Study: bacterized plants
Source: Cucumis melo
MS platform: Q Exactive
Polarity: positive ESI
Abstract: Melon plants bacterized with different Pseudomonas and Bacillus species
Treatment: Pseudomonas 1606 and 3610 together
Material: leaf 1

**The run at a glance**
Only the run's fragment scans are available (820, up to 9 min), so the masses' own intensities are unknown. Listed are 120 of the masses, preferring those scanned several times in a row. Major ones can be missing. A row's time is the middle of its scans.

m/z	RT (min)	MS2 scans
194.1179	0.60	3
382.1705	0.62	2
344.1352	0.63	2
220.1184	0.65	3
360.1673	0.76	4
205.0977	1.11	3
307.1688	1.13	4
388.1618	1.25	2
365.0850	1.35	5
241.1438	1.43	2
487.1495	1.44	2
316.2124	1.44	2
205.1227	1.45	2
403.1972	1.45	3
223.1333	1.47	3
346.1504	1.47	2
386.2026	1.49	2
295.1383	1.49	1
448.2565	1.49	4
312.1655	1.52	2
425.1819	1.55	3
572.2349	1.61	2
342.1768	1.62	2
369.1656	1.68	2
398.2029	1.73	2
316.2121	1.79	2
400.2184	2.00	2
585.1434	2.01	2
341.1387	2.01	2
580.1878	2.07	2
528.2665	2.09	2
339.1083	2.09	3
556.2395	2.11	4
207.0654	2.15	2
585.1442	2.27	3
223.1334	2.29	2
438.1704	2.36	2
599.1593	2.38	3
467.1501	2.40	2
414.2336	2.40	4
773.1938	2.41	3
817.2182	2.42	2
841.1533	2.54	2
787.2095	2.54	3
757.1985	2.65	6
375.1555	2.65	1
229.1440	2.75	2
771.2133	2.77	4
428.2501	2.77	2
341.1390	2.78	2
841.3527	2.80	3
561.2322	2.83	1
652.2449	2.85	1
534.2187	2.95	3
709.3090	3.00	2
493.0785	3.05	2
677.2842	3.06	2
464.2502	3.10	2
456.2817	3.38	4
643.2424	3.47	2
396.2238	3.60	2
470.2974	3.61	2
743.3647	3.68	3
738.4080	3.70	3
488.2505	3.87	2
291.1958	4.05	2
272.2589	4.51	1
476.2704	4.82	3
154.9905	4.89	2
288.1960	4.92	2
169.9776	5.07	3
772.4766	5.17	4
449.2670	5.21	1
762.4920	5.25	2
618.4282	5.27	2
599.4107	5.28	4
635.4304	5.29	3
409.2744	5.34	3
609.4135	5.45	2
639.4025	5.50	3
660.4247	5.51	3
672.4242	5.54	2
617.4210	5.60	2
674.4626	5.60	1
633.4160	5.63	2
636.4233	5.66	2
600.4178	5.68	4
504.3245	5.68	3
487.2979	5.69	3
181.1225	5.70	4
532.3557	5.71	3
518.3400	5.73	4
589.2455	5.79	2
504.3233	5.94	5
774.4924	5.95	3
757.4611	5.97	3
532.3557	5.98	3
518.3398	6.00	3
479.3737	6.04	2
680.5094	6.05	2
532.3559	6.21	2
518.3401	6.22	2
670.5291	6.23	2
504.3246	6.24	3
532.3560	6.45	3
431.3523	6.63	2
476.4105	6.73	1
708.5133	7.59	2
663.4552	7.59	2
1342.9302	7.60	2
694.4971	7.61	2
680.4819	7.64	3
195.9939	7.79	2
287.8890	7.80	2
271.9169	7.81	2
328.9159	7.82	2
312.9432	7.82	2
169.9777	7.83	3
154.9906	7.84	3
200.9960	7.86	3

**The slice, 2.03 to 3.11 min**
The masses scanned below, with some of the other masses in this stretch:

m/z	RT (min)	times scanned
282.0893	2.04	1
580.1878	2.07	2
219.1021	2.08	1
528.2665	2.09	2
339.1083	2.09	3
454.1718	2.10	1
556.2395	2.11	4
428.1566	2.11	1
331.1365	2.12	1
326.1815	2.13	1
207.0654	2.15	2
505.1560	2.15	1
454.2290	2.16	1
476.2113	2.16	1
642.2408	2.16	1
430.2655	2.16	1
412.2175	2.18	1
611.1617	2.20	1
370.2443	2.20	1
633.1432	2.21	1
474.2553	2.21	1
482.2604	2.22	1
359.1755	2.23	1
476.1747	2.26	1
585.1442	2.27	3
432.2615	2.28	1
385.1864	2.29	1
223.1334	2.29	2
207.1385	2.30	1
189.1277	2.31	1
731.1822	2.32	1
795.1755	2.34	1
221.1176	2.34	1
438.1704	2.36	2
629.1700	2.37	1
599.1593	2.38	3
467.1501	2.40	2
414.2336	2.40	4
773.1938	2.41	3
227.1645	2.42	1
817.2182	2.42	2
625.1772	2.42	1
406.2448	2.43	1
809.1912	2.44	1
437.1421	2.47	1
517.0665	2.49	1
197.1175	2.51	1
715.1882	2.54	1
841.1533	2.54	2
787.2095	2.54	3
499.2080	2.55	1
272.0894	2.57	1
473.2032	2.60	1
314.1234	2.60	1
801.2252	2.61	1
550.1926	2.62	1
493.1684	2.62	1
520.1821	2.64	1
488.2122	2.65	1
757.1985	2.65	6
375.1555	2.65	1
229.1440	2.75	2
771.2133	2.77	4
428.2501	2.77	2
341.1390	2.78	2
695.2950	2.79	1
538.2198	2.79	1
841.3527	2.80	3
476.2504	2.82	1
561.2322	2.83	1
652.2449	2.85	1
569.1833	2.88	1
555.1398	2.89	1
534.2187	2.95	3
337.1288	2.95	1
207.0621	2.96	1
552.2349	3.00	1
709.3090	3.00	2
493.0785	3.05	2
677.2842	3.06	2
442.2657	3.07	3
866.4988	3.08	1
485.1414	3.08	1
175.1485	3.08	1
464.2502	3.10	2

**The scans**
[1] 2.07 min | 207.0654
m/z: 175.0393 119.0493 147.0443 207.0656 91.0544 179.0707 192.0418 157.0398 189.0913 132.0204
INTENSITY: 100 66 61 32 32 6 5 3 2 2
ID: The ion is C11H11O4+. Likely class: Cinnamic acids and derivatives.
Peak assignments:
91.0544: C7H7+
119.0493: C8H7O+
147.0443: C9H7O2+
175.0393: C10H7O3+
179.0707: C10H11O3+
207.0656: precursor

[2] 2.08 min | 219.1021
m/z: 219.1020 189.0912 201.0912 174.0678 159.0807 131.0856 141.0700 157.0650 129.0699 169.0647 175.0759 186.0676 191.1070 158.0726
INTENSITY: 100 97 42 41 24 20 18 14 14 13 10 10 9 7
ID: The ion is C13H15O3+.
Peak assignments:
129.0699: C10H9+
131.0856: C10H11+
141.0700: C11H9+
157.0650: C11H9O+
159.0807: C11H11O+
169.0647: C12H9O+
174.0678: C11H10O2+•
175.0759: C11H11O2+
189.0912: C12H13O2+
191.1070: C12H15O2+
201.0912: C13H13O2+
219.1020: precursor

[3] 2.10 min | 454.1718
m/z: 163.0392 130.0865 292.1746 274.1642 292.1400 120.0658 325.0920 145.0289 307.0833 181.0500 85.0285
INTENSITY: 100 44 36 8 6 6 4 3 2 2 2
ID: Ion C21H28NO10+, likely [M+H]+ of C21H27NO10; structure open.
Peak assignments:
120.0658: C4H10NO3+
130.0865: C6H12NO2+
163.0392: C9H7O3+
292.1400: C12H22NO7+

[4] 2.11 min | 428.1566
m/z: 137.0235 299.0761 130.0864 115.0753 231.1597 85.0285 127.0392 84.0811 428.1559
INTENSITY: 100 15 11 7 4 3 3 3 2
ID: Ion C19H26NO10+, likely [M+H]+ of C19H25NO10; structure open.
Peak assignments:
115.0753: C6H11O2+
130.0864: C6H12NO2+
137.0235: C7H5O3+
299.0761: C13H15O8+
428.1559: precursor

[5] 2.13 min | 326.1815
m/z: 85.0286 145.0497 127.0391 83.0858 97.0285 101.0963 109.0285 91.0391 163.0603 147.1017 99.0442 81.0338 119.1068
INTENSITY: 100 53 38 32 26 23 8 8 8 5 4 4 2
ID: Ion C13H28NO8+, likely [M+NH4]+ of C13H24O8; structure open. Likely class: Fatty Acyls.
Peak assignments:
83.0858: C6H11+
85.0286: C4H5O2+
91.0391: C3H7O3+
97.0285: C5H5O2+
99.0442: C5H7O2+
101.0963: C6H13O+
109.0285: C6H5O2+
127.0391: C6H7O3+
145.0497: C6H9O4+
147.1017: C7H15O3+
163.0603: C6H11O5+

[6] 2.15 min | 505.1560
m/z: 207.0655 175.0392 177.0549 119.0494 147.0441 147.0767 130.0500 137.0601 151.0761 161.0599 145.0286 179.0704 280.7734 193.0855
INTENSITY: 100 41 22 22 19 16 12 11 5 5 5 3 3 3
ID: The ion is C21H29O14+. Likely class: Fatty Acyls.
Peak assignments:
119.0494: C8H7O+
137.0601: C8H9O2+
145.0286: C9H5O2+
147.0441: C9H7O2+
151.0761: C9H11O2+
161.0599: C10H9O2+
175.0392: C10H7O3+
177.0549: C10H9O3+
207.0655: C11H11O4+

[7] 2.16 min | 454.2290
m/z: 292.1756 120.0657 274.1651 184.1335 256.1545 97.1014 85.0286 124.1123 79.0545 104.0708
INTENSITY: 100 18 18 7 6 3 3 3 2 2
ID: The ion is C19H36NO11+. Likely class: Fatty Acyls.
Peak assignments:
120.0657: C4H10NO3+
184.1335: C10H18NO2+
256.1545: C13H22NO4+
274.1651: C13H24NO5+
292.1756: C13H26NO6+

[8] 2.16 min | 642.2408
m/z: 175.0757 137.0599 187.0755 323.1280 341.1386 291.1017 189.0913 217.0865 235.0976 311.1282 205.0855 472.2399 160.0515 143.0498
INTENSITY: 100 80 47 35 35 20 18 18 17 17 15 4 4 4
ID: Ion C29H40NO15+, likely [M+NH4]+ of C29H36O15; structure open.
Peak assignments:
137.0599: C8H9O2+
143.0498: C10H7O+
175.0757: C11H11O2+
187.0755: C12H11O2+
189.0913: C12H13O2+
205.0855: C12H13O3+
217.0865: C13H13O3+
235.0976: C13H15O4+
291.1017: C19H15O3+
311.1282: C19H19O4+
323.1280: C20H19O4+
341.1386: C20H21O5+

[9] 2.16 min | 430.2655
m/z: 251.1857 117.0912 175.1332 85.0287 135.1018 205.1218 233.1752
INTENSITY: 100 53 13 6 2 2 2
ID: Ion C18H40NO10+, likely [M+NH4]+ of C18H36O10; structure open. Likely class: Organooxygen compounds.
Peak assignments:
85.0287: C4H5O2+
117.0912: C6H13O2+
175.1332: C9H19O3+
251.1857: C12H27O5+

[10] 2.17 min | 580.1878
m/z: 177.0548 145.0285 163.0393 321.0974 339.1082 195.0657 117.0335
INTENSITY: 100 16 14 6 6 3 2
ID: Best ion formula, uncertain: C23H34NO16+. Another ion of the same compound would help confirm this.
Peak assignments:
145.0285: C9H5O2+
163.0393: C9H7O3+
177.0548: C10H9O3+
321.0974: C16H17O7+
339.1082: C16H19O8+

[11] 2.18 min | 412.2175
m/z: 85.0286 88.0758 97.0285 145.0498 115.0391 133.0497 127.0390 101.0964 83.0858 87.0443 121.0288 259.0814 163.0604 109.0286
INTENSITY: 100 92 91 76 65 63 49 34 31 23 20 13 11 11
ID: Best ion formula, uncertain: C17H34NO10+. Another ion of the same compound would help confirm this.
Peak assignments:
83.0858: C6H11+
85.0286: C4H5O2+
87.0443: C4H7O2+
88.0758: C4H10NO+
97.0285: C5H5O2+
101.0964: C6H13O+
109.0286: C6H5O2+
115.0391: C5H7O3+
121.0288: C7H5O2+
127.0390: C6H7O3+
133.0497: C5H9O4+
145.0498: C6H9O4+
163.0604: C6H11O5+

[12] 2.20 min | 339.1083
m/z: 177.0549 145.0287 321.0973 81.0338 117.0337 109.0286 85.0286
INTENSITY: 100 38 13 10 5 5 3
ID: The ion is C16H19O8+.
Peak assignments:
81.0338: C5H5O+
109.0286: C6H5O2+
117.0337: C8H5O+
145.0287: C9H5O2+
177.0549: C10H9O3+
321.0973: C16H17O7+

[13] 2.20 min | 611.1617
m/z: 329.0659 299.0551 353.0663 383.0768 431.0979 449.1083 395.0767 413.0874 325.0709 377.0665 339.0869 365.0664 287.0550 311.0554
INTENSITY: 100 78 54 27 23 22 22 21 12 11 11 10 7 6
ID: The ion is C27H31O16+.
Peak assignments:
287.0550: C15H11O6+
299.0551: C16H11O6+
311.0554: C17H11O6+
325.0709: C18H13O6+
329.0659: C17H13O7+
339.0869: C19H15O6+
353.0663: C19H13O7+
383.0768: C20H15O8+
413.0874: C21H17O9+
431.0979: C21H19O10+
449.1083: C21H21O11+

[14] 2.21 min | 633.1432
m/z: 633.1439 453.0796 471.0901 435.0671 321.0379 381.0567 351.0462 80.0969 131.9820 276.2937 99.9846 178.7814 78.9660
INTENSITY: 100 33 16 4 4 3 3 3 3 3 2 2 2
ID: Tentatively Lutonarin, O=c1cc(-c2ccc(O)c(O)c2)oc2cc(OC3OC(CO)C(O)C(O)C3O)c(C3OC(CO)C(O)C(O)C3O)c(O)c12 or a related isomer (C27H30O16, [M+Na]+). Likely class: Flavonoids.
Structure candidates for C27H30O16 [M+Na]+, most likely first:
Lutonarin, O=c1cc(-c2ccc(O)c(O)c2)oc2cc(OC3OC(CO)C(O)C(O)C3O)c(C3OC(CO)C(O)C(O)C3O)c(O)c12, p=0.20
Meloside L, O=c1cc(-c2ccc(O)c(O)c2)oc2cc(O)c(C3OC(CO)C(O)C(O)C3OC3OC(CO)C(O)C(O)C3O)c(O)c12, p=0.06
2''-O-Galactopyranosylorientin, O=c1cc(-c2ccc(O)c(O)c2)oc2c(C3OC(CO)C(O)C(O)C3OC3OC(CO)C(O)C(O)C3O)c(O)cc(O)c12, p=0.04
none of these, p=0.70
Peak assignments:
321.0379: C16H10NaO6+
453.0796: C21H18NaO10+
471.0901: C21H20NaO11+
633.1439: precursor

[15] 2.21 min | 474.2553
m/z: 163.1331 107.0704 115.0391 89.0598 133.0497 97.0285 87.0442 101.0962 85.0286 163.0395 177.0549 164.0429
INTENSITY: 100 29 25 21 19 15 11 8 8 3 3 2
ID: Ion C19H40NO12+, likely [M+NH4]+ of C19H36O12; structure open. Likely class: Organooxygen compounds.
Peak assignments:
85.0286: C4H5O2+
87.0442: C4H7O2+
89.0598: C4H9O2+
97.0285: C5H5O2+
101.0962: C6H13O+
107.0704: C4H11O3+
115.0391: C5H7O3+
133.0497: C5H9O4+
163.1331: C8H19O3+

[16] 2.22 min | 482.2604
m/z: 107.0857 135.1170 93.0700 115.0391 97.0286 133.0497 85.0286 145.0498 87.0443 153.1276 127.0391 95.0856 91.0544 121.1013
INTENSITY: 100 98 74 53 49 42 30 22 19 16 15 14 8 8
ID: Ion C21H40NO11+, likely [M+NH4]+ of C21H36O11; structure open.
Peak assignments:
85.0286: C4H5O2+
87.0443: C4H7O2+
91.0544: C7H7+
93.0700: C7H9+
95.0856: C7H11+
97.0286: C5H5O2+
107.0857: C8H11+
115.0391: C5H7O3+
121.1013: C9H13+
127.0391: C6H7O3+
133.0497: C5H9O4+
135.1170: C10H15+
145.0498: C6H9O4+
153.1276: C10H17O+

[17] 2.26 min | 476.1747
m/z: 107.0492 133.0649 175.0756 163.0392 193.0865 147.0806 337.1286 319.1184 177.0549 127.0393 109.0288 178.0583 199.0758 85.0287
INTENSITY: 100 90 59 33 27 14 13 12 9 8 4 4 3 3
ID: Best ion formula, uncertain: C20H30NO12+.
Peak assignments:
107.0492: C7H7O+
109.0288: C6H5O2+
127.0393: C6H7O3+
133.0649: C9H9O+
147.0806: C10H11O+
163.0392: C9H7O3+
175.0756: C11H11O2+
177.0549: C10H9O3+
193.0865: C11H13O3+
319.1184: C17H19O6+
337.1286: C17H21O7+

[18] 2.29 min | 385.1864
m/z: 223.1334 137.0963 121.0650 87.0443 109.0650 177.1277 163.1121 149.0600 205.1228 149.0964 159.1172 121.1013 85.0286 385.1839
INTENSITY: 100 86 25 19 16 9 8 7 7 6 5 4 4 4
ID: Ion C19H29O8+, likely [M+H]+ of C19H28O8; structure open.
Structure candidates for C19H28O8 [M+H]+, most likely first:
CC1=CC(=O)CC(C)(C)C1C=CC(=O)COC1OC(CO)C(O)C(O)C1O (in silico), p=0.10
Excoecarioside B, CC1C=CC2(O1)C(COC1OC(CO)C(O)C(O)C1O)=CC(=O)CC2(C)C, p=0.07
none of these, p=0.83
Peak assignments:
87.0443: C4H7O2+
109.0650: C7H9O+
121.0650: C8H9O+
137.0963: C9H13O+
149.0600: C9H9O2+
149.0964: C10H13O+
159.1172: C12H15+
163.1121: C11H15O+
177.1277: C12H17O+
205.1228: C13H17O2+
223.1334: C13H19O3+
385.1839: precursor

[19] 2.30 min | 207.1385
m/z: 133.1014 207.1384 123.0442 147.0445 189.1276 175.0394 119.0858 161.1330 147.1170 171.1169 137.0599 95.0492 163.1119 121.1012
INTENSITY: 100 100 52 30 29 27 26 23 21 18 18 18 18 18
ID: The ion is C13H19O2+.
Peak assignments:
95.0492: C6H7O+
119.0858: C9H11+
121.1012: C9H13+
123.0442: C7H7O2+
133.1014: C10H13+
137.0599: C8H9O2+
147.1170: C11H15+
161.1330: C12H17+
163.1119: C11H15O+
171.1169: C13H15+
189.1276: C13H17O+
207.1384: precursor

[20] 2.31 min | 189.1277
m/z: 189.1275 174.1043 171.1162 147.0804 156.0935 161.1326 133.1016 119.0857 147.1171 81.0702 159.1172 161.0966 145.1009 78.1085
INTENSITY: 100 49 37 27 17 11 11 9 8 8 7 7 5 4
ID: The ion is C13H17O+.
Peak assignments:
81.0702: C6H9+
119.0857: C9H11+
133.1016: C10H13+
145.1009: C11H13+
147.0804: C10H11O+
147.1171: C11H15+
156.0935: C12H12+•
159.1172: C12H15+
161.0966: C11H13O+
161.1326: C12H17+
171.1162: C13H15+
174.1043: C12H14O+•
189.1275: precursor

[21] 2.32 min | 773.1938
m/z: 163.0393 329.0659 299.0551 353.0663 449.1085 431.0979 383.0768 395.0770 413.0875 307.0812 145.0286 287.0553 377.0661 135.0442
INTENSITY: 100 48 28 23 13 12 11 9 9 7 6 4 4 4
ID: Ion C36H37O19+, likely [M+H]+ of C36H36O19; structure open. Likely class: Flavonoids.
Structure candidates for C36H36O19 [M+H]+, most likely first:
O=C(C=Cc1ccc(O)c(O)c1)OCC1OC(OC2C(c3c(O)cc4oc(-c5ccc(O)c(O)c5)cc(=O)c4c3O)OC(CO)C(O)C2O)C(O)C(O)C1O (in silico), p=0.14
O=C(C=Cc1ccc(O)c(O)c1)OCC1OC(Oc2cc3oc(-c4ccc(O)c(O)c4)cc(=O)c3c(O)c2C2OC(CO)C(O)C(O)C2O)C(O)C(O)C1O (in silico), p=0.06
none of these, p=0.80
Peak assignments:
145.0286: C9H5O2+
163.0393: C9H7O3+
287.0553: C15H11O6+
299.0551: C16H11O6+
307.0812: C15H15O7+
329.0659: C17H13O7+
353.0663: C19H13O7+
377.0661: C21H13O7+
383.0768: C20H15O8+
395.0770: C21H15O8+
413.0875: C21H17O9+
431.0979: C21H19O10+
449.1085: C21H21O11+

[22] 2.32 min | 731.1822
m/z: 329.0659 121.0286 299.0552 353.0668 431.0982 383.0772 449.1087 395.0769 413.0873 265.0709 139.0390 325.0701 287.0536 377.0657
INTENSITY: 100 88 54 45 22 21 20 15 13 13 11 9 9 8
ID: Ion C34H35O18+, likely [M+H]+ of C34H34O18; structure open. Likely class: Flavonoids.
Peak assignments:
121.0286: C7H5O2+
139.0390: C7H7O3+
265.0709: C13H13O6+
299.0552: C16H11O6+
325.0701: C18H13O6+
329.0659: C17H13O7+
353.0668: C19H13O7+
377.0657: C21H13O7+
383.0772: C20H15O8+
395.0769: C21H15O8+
413.0873: C21H17O9+
431.0982: C21H19O10+
449.1087: C21H21O11+

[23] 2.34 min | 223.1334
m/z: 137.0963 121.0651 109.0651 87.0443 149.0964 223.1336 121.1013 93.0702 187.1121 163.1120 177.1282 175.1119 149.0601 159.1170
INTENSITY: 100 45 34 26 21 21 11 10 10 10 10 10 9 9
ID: The ion is C13H19O3+.
Peak assignments:
87.0443: C4H7O2+
93.0702: C7H9+
109.0651: C7H9O+
121.0651: C8H9O+
121.1013: C9H13+
137.0963: C9H13O+
149.0601: C9H9O2+
149.0964: C10H13O+
159.1170: C12H15+
163.1120: C11H15O+
175.1119: C12H15O+
177.1282: C12H17O+
187.1121: C13H15O+
223.1336: precursor

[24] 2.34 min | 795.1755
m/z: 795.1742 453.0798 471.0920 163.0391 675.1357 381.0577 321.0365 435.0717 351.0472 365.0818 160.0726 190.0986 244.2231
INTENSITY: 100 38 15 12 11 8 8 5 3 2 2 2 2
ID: Elutes with scan 21, and the two masses fit one molecule, C36H36O19, as [M+H]+ there and [M+Na]+ here. That would make the ion C36H36NaO19+.
Structure candidates for C36H36O19 [M+Na]+, most likely first:
O=C(C=Cc1ccc(O)c(O)c1)OCC1OC(OC2C(c3c(O)cc4oc(-c5ccc(O)c(O)c5)cc(=O)c4c3O)OC(CO)C(O)C2O)C(O)C(O)C1O (in silico), p=0.18
O=C(C=Cc1ccc(O)c(O)c1)OCC1OC(Oc2cc3oc(-c4ccc(O)c(O)c4)cc(=O)c3c(O)c2C2OC(CO)C(O)C(O)C2O)C(O)C(O)C1O (in silico), p=0.03
none of these, p=0.79
Peak assignments:
163.0391: C9H7O3+
321.0365: C16H10NaO6+
351.0472: C17H12NaO7+
365.0818: C24H13O4+
381.0577: C18H14NaO8+
435.0717: C23H15O9+
453.0798: C21H18NaO10+
795.1742: precursor

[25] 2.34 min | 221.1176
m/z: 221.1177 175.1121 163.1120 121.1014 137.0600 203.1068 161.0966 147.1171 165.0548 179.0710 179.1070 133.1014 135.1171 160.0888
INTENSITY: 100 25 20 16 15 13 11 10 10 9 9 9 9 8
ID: Ion C13H17O3+, likely [M+H]+ of C13H16O3; structure open.
Peak assignments:
121.1014: C9H13+
133.1014: C10H13+
135.1171: C10H15+
137.0600: C8H9O2+
147.1171: C11H15+
160.0888: C11H12O+•
161.0966: C11H13O+
163.1120: C11H15O+
165.0548: C9H9O3+
175.1121: C12H15O+
179.0710: C10H11O3+
179.1070: C11H15O2+
203.1068: C13H15O2+
221.1177: precursor

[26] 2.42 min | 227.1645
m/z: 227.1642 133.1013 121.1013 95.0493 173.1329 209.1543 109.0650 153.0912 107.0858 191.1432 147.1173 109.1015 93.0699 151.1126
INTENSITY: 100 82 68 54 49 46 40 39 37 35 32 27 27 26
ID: The ion is C13H23O3+.
Peak assignments:
93.0699: C7H9+
95.0493: C6H7O+
107.0858: C8H11+
109.0650: C7H9O+
109.1015: C8H13+
121.1013: C9H13+
133.1013: C10H13+
147.1173: C11H15+
151.1126: C10H15O+
153.0912: C9H13O2+
173.1329: C13H17+
191.1432: C13H19O+
209.1543: C13H21O2+
227.1642: precursor

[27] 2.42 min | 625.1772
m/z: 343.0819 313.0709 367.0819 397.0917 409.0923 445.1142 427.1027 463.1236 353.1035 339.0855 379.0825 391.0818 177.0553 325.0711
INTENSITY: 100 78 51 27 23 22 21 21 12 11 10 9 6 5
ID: The ion is C28H33O16+.
Peak assignments:
177.0553: C10H9O3+
313.0709: C17H13O6+
325.0711: C18H13O6+
339.0855: C19H15O6+
343.0819: C18H15O7+
353.1035: C20H17O6+
367.0819: C20H15O7+
397.0917: C21H17O8+
427.1027: C22H19O9+
445.1142: C22H21O10+
463.1236: C22H23O11+

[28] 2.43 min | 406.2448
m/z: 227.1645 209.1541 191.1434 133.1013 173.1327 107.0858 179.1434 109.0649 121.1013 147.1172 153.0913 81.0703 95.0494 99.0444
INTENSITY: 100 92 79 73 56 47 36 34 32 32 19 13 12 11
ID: Ion C19H36NO8+, likely [M+NH4]+ of C19H32O8; structure open.
Peak assignments:
81.0703: C6H9+
95.0494: C6H7O+
99.0444: C5H7O2+
107.0858: C8H11+
109.0649: C7H9O+
121.1013: C9H13+
133.1013: C10H13+
147.1172: C11H15+
153.0913: C9H13O2+
173.1327: C13H17+
179.1434: C12H19O+
191.1434: C13H19O+
209.1541: C13H21O2+
227.1645: C13H23O3+

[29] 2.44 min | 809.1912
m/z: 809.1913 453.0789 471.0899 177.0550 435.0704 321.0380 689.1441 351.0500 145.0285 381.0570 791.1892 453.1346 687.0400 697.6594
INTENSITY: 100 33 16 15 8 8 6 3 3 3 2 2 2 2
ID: COc1cc(C=CC(=O)OCC2OC(OC3C(c4c(O)cc5oc(-c6ccc(O)c(O)c6)cc(=O)c5c4O)OC(CO)C(O)C3O)C(O)C(O)C2O)ccc1O or a close isomer (C37H38O19, [M+Na]+).
Structure candidates for C37H38O19 [M+Na]+, most likely first:
COc1cc(C=CC(=O)OCC2OC(OC3C(c4c(O)cc5oc(-c6ccc(O)c(O)c6)cc(=O)c5c4O)OC(CO)C(O)C3O)C(O)C(O)C2O)ccc1O, p=0.24
none of these, p=0.76
Peak assignments:
145.0285: C9H5O2+
177.0550: C10H9O3+
321.0380: C16H10NaO6+
351.0500: C19H11O7+
453.0789: C21H18NaO10+
453.1346: C28H21O6+
471.0899: C21H20NaO11+
809.1913: precursor

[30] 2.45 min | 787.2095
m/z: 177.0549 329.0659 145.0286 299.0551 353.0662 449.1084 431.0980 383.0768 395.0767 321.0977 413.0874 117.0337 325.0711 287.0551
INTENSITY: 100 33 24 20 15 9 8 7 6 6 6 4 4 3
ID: COc1cc(C=CC(=O)OCC2OC(OC3C(c4c(O)cc5oc(-c6ccc(O)c(O)c6)cc(=O)c5c4O)OC(CO)C(O)C3O)C(O)C(O)C2O)ccc1O or a close isomer (C37H38O19, [M+H]+).
Structure candidates for C37H38O19 [M+H]+, most likely first:
COc1cc(C=CC(=O)OCC2OC(OC3C(c4c(O)cc5oc(-c6ccc(O)c(O)c6)cc(=O)c5c4O)OC(CO)C(O)C3O)C(O)C(O)C2O)ccc1O, p=0.19
7-O-(6-feruoylglucosyl)isoorientin, COc1cc(C=CC(=O)OCC2OC(Oc3cc4oc(-c5ccc(O)c(O)c5)cc(=O)c4c(O)c3C3OC(CO)C(O)C(O)C3O)C(O)C(O)C2O)ccc1O, p=0.08
none of these, p=0.73
Peak assignments:
117.0337: C8H5O+
145.0286: C9H5O2+
177.0549: C10H9O3+
299.0551: C16H11O6+
321.0977: C16H17O7+
329.0659: C17H13O7+
353.0662: C19H13O7+
383.0768: C20H15O8+
395.0767: C21H15O8+
413.0874: C21H17O9+
431.0980: C21H19O10+
449.1084: C21H21O11+

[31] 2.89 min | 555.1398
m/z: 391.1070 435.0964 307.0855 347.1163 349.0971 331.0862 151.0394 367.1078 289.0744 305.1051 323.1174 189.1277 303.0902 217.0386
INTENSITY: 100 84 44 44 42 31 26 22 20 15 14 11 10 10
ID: Formula candidates: C22H27N4O11S+ 0.21.

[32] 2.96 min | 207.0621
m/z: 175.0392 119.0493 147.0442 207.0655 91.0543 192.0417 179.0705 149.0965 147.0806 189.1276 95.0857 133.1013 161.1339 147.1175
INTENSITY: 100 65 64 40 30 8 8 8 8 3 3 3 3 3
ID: By mass alone: 91.0543 C7H7+.

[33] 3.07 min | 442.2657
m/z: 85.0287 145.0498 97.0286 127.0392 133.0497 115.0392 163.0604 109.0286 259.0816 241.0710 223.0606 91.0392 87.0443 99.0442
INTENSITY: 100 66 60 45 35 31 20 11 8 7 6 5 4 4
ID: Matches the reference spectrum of 2-octoxy-6-[[(2S,3R,4S,5R)-3,4,5-trihydroxyoxan-2-yl]oxymethyl]oxane-3,4,5-triol. Formula C19H36O10, ion [M+NH4]+, structure CCCCCCCCOC1OC(COC2OCC(O)C(O)C2O)C(O)C(O)C1O. Regioisomers cannot be ruled out by MS2.
Peak assignments:
85.0287: C4H5O2+
87.0443: C4H7O2+
91.0392: C3H7O3+
97.0286: C5H5O2+
99.0442: C5H7O2+
109.0286: C6H5O2+
115.0392: C5H7O3+
127.0392: C6H7O3+
133.0497: C5H9O4+
145.0498: C6H9O4+
163.0604: C6H11O5+
223.0606: C11H11O5+
241.0710: C11H13O6+

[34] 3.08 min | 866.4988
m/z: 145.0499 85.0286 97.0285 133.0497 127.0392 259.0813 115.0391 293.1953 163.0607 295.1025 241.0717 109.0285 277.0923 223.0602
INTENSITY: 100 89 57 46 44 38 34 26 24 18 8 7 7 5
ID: Elutes with scan 33, and together they fit one molecule, C19H36O10, as [M+NH4]+ there and [2M+NH4]+ here. Going by this scan only: [2M+NH4]+ of C19H36O10; probably CCCCCCCCOC1OC(COC2OCC(O)C(O)C2O)C(O)C(O)C1O or a near isomer. Another ion of the same compound would help confirm this.
Peak assignments:
85.0286: C4H5O2+
97.0285: C5H5O2+
109.0285: C6H5O2+
115.0391: C5H7O3+
127.0392: C6H7O3+
133.0497: C5H9O4+
145.0499: C6H9O4+
163.0607: C6H11O5+
223.0602: C11H11O5+
241.0717: C11H13O6+
259.0813: C11H15O7+
277.0923: C11H17O8+
293.1953: C14H29O6+
295.1025: C11H19O9+

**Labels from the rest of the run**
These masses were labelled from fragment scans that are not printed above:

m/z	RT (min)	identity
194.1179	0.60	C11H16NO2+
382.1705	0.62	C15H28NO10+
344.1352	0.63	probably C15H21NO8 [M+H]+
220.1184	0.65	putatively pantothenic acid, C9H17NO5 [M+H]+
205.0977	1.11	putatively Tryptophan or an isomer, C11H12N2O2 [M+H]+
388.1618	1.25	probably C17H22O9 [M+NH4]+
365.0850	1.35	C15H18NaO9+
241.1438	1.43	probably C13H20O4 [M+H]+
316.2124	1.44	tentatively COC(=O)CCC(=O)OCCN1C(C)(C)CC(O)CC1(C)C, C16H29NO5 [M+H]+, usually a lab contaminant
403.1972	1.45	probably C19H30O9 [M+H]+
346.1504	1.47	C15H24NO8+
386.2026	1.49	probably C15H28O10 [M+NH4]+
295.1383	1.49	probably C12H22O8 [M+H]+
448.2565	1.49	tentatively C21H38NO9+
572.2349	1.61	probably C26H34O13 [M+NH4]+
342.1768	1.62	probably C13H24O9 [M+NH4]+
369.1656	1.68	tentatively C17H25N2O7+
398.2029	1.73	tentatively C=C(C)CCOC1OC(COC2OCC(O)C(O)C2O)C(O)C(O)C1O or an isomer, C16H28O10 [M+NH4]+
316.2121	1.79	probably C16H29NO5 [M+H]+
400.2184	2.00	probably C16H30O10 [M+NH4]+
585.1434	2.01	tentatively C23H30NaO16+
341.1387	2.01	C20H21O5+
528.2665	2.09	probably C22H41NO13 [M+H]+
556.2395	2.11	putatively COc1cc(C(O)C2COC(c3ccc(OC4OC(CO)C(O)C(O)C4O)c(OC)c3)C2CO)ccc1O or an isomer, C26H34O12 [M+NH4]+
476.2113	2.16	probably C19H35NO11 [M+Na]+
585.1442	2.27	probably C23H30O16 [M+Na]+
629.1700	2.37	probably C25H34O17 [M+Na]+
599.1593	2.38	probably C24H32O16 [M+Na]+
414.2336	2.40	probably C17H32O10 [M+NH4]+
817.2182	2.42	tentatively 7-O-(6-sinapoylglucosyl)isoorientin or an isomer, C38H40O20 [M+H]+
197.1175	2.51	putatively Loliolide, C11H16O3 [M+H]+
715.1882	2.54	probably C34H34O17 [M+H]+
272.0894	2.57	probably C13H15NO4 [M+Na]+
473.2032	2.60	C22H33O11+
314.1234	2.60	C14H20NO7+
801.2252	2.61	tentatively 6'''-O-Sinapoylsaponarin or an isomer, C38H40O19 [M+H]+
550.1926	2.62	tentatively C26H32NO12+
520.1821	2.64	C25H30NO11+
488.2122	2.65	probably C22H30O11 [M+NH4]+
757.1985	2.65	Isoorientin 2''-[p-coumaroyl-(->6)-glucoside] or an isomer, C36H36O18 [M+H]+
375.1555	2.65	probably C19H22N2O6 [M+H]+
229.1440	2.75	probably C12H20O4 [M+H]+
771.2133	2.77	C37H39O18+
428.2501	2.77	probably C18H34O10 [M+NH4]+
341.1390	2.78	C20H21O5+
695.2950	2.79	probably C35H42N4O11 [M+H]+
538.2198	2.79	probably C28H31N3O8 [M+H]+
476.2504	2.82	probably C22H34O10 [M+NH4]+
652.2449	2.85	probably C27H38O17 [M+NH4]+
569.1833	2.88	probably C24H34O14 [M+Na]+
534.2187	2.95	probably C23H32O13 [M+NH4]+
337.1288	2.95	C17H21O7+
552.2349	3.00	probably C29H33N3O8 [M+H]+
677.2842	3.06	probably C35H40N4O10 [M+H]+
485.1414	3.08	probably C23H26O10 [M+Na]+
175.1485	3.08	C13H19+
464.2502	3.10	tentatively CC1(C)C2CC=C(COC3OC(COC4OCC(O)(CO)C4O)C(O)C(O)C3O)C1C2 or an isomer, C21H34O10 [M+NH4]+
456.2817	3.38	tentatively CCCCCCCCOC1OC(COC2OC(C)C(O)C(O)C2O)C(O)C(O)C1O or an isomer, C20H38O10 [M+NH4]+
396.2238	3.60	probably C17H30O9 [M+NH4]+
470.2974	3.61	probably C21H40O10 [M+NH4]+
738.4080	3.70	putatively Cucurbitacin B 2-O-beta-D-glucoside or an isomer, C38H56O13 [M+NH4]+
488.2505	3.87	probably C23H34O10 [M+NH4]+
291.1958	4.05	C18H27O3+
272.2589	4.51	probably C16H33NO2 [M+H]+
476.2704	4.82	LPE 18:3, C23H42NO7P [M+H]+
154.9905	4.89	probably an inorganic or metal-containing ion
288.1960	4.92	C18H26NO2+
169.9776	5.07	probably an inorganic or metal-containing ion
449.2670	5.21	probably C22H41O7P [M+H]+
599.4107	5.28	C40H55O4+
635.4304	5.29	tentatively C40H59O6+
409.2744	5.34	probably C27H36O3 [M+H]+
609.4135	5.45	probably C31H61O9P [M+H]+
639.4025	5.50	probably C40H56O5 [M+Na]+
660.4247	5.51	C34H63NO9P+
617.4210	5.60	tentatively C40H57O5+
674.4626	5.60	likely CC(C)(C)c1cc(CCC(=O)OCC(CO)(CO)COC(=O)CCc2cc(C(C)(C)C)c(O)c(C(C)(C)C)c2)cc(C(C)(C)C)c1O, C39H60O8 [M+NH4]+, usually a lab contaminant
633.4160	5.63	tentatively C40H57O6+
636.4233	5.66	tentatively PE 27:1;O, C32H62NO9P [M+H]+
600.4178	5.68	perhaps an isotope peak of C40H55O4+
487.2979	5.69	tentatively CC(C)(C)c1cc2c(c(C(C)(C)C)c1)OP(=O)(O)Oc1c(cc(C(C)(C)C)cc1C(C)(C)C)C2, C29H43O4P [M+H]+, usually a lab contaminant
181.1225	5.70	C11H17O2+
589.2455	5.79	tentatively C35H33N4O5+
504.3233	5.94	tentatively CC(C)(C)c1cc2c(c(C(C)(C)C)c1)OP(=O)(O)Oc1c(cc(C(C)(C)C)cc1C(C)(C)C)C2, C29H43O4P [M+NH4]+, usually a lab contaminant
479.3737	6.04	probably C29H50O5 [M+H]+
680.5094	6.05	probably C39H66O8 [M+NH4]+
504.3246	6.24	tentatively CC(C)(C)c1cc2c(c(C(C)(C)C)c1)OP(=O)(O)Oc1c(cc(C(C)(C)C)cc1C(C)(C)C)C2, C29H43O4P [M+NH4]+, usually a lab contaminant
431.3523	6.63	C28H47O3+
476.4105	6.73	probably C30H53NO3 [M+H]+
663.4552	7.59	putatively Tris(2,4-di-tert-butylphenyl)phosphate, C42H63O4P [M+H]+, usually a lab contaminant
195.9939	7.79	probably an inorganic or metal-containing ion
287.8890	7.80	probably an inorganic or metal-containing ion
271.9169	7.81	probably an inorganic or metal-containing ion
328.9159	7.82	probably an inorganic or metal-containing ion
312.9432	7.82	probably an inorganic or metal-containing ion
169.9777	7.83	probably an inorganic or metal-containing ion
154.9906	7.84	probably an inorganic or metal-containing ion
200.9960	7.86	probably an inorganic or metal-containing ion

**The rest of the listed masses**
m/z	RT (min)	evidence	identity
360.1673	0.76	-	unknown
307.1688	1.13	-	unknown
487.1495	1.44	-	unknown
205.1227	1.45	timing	probably [M+H-2H2O]+ of the molecule that gives 241.1438 (C13H20O4)
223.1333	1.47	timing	probably [M+H-H2O]+ of the molecule that gives 241.1438 (C13H20O4)
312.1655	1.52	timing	probably [M+NH4]+ of the molecule that gives 295.1383 (C12H22O8)
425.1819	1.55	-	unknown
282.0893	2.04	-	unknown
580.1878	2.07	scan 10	tentatively C23H34NO16+
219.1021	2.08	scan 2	C13H15O3+
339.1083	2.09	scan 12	C16H19O8+
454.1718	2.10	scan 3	probably C21H27NO10 [M+H]+
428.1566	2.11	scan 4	probably C19H25NO10 [M+H]+
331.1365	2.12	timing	probably [M+Na]+ of the molecule that gives 326.1815 (C13H24O8)
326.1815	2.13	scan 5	probably C13H24O8 [M+NH4]+
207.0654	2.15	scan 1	C11H11O4+
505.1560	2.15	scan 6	C21H29O14+
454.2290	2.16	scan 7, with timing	probably [M+H]+ of the molecule that gives 476.2113 (C19H35NO11)
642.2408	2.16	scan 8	probably C29H36O15 [M+NH4]+
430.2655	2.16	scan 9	probably C18H36O10 [M+NH4]+
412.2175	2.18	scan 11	tentatively C17H34NO10+
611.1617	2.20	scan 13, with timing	probably [M+H]+ of the molecule that gives 633.1432 (tentatively Lutonarin or an isomer)
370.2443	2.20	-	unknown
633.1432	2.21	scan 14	tentatively Lutonarin or an isomer, C27H30O16 [M+Na]+
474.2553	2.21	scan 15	probably C19H36O12 [M+NH4]+
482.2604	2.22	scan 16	probably C21H36O11 [M+NH4]+
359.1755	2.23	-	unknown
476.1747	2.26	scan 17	tentatively C20H30NO12+
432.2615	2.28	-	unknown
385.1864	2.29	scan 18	probably C19H28O8 [M+H]+
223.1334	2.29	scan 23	C13H19O3+
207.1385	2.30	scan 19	C13H19O2+
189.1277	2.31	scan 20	C13H17O+
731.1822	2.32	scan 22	probably C34H34O18 [M+H]+
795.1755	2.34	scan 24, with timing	probably [M+Na]+ of the molecule that gives 773.1938 (C36H36O19)
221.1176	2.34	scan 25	probably C13H16O3 [M+H]+
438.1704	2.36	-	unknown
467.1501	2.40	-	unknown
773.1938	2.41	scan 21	probably C36H36O19 [M+H]+
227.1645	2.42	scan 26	C13H23O3+
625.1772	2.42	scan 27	C28H33O16+
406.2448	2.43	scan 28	probably C19H32O8 [M+NH4]+
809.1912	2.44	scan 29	COc1cc(C=CC(=O)OCC2OC(OC3C(c4c(O)cc5oc(-c6ccc(O)c(O)c6)cc(=O)c5c4O)OC(CO)C(O)C3O)C(O)C(O)C2O)ccc1O or an isomer, C37H38O19 [M+Na]+
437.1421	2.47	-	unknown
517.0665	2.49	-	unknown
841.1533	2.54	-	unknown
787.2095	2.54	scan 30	COc1cc(C=CC(=O)OCC2OC(OC3C(c4c(O)cc5oc(-c6ccc(O)c(O)c6)cc(=O)c5c4O)OC(CO)C(O)C3O)C(O)C(O)C2O)ccc1O or an isomer, C37H38O19 [M+H]+
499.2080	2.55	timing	probably [2M+H]+ of the molecule that gives 272.0894 (C13H15NO4)
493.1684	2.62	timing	probably [M+Na]+ of the molecule that gives 488.2122 (C22H30O11)
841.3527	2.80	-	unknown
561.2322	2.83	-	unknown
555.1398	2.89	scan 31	unknown
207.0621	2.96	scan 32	unknown
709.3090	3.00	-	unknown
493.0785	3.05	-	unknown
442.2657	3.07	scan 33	putatively 2-octoxy-6-[[(2S,3R,4S,5R)-3,4,5-trihydroxyoxan-2-yl]oxymethyl]oxane-3,4,5-triol or an isomer, C19H36O10 [M+NH4]+
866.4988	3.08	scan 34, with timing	likely CCCCCCCCOC1OC(COC2OCC(O)C(O)C2O)C(O)C(O)C1O or an isomer, C19H36O10 [2M+NH4]+, though it may just be [2M+NH4]+ of the molecule that gives 442.2657 (C19H36O10)
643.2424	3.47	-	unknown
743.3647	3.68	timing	probably [M+Na]+ of the molecule that gives 738.4080 (putatively Cucurbitacin B 2-O-beta-D-glucoside or an isomer)
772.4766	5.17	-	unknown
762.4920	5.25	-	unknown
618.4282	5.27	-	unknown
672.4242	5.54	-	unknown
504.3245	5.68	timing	probably [M+NH4]+ of the molecule that gives 487.2979 (C29H43O4P), usually a lab contaminant
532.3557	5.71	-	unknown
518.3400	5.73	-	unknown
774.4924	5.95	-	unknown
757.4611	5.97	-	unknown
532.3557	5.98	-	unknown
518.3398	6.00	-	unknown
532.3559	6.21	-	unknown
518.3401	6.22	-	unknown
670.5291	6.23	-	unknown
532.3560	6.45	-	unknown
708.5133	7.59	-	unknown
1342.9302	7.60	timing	probably [2M+NH4]+ of the molecule that gives 663.4552 (putatively Tris(2,4-di-tert-butylphenyl)phosphate), usually a lab contaminant
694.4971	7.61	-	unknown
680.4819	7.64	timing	probably [M+NH4]+ of the molecule that gives 663.4552 (putatively Tris(2,4-di-tert-butylphenyl)phosphate), usually a lab contaminant

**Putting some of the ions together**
- At 1.43 min, 3 masses probably come from one molecule, C13H20O4: 241.1438 [M+H]+, 223.1333 [M+H-H2O]+ and 205.1227 [M+H-2H2O]+.
- At 1.49 min, 2 masses probably come from one molecule, C12H22O8: 295.1383 [M+H]+ and 312.1655 [M+NH4]+.
- At 2.13 min, 2 masses probably come from one molecule, C13H24O8: 326.1815 [M+NH4]+ and 331.1365 [M+Na]+.
- At 2.16 min, 2 masses probably come from one molecule, C19H35NO11: 476.2113 [M+Na]+ and 454.2290 [M+H]+.
- At 2.21 min, 2 masses probably come from one molecule, tentatively Lutonarin or an isomer (C27H30O16): 633.1432 [M+Na]+ and 611.1617 [M+H]+.
- At 2.41 min, 2 masses probably come from one molecule, C36H36O19: 773.1938 [M+H]+ and 795.1755 [M+Na]+.
- At 2.57 min, 2 masses probably come from one molecule, C13H15NO4: 272.0894 [M+Na]+ and 499.2080 [2M+H]+.
- At 2.65 min, 2 masses probably come from one molecule, C22H30O11: 488.2122 [M+NH4]+ and 493.1684 [M+Na]+.
- At 3.70 min, 2 masses probably come from one molecule, putatively Cucurbitacin B 2-O-beta-D-glucoside or an isomer (C38H56O13): 738.4080 [M+NH4]+ and 743.3647 [M+Na]+.
- At 5.69 min, 2 masses probably come from one molecule, tentatively CC(C)(C)c1cc2c(c(C(C)(C)C)c1)OP(=O)(O)Oc1c(cc(C(C)(C)C)cc1C(C)(C)C)C2 (C29H43O4P), usually a lab contaminant: 487.2979 [M+H]+ and 504.3245 [M+NH4]+.
- At 7.59 min, 3 masses probably come from one molecule, putatively Tris(2,4-di-tert-butylphenyl)phosphate (C42H63O4P), usually a lab contaminant: 663.4552 [M+H]+, 680.4819 [M+NH4]+ and 1342.9302 [2M+NH4]+.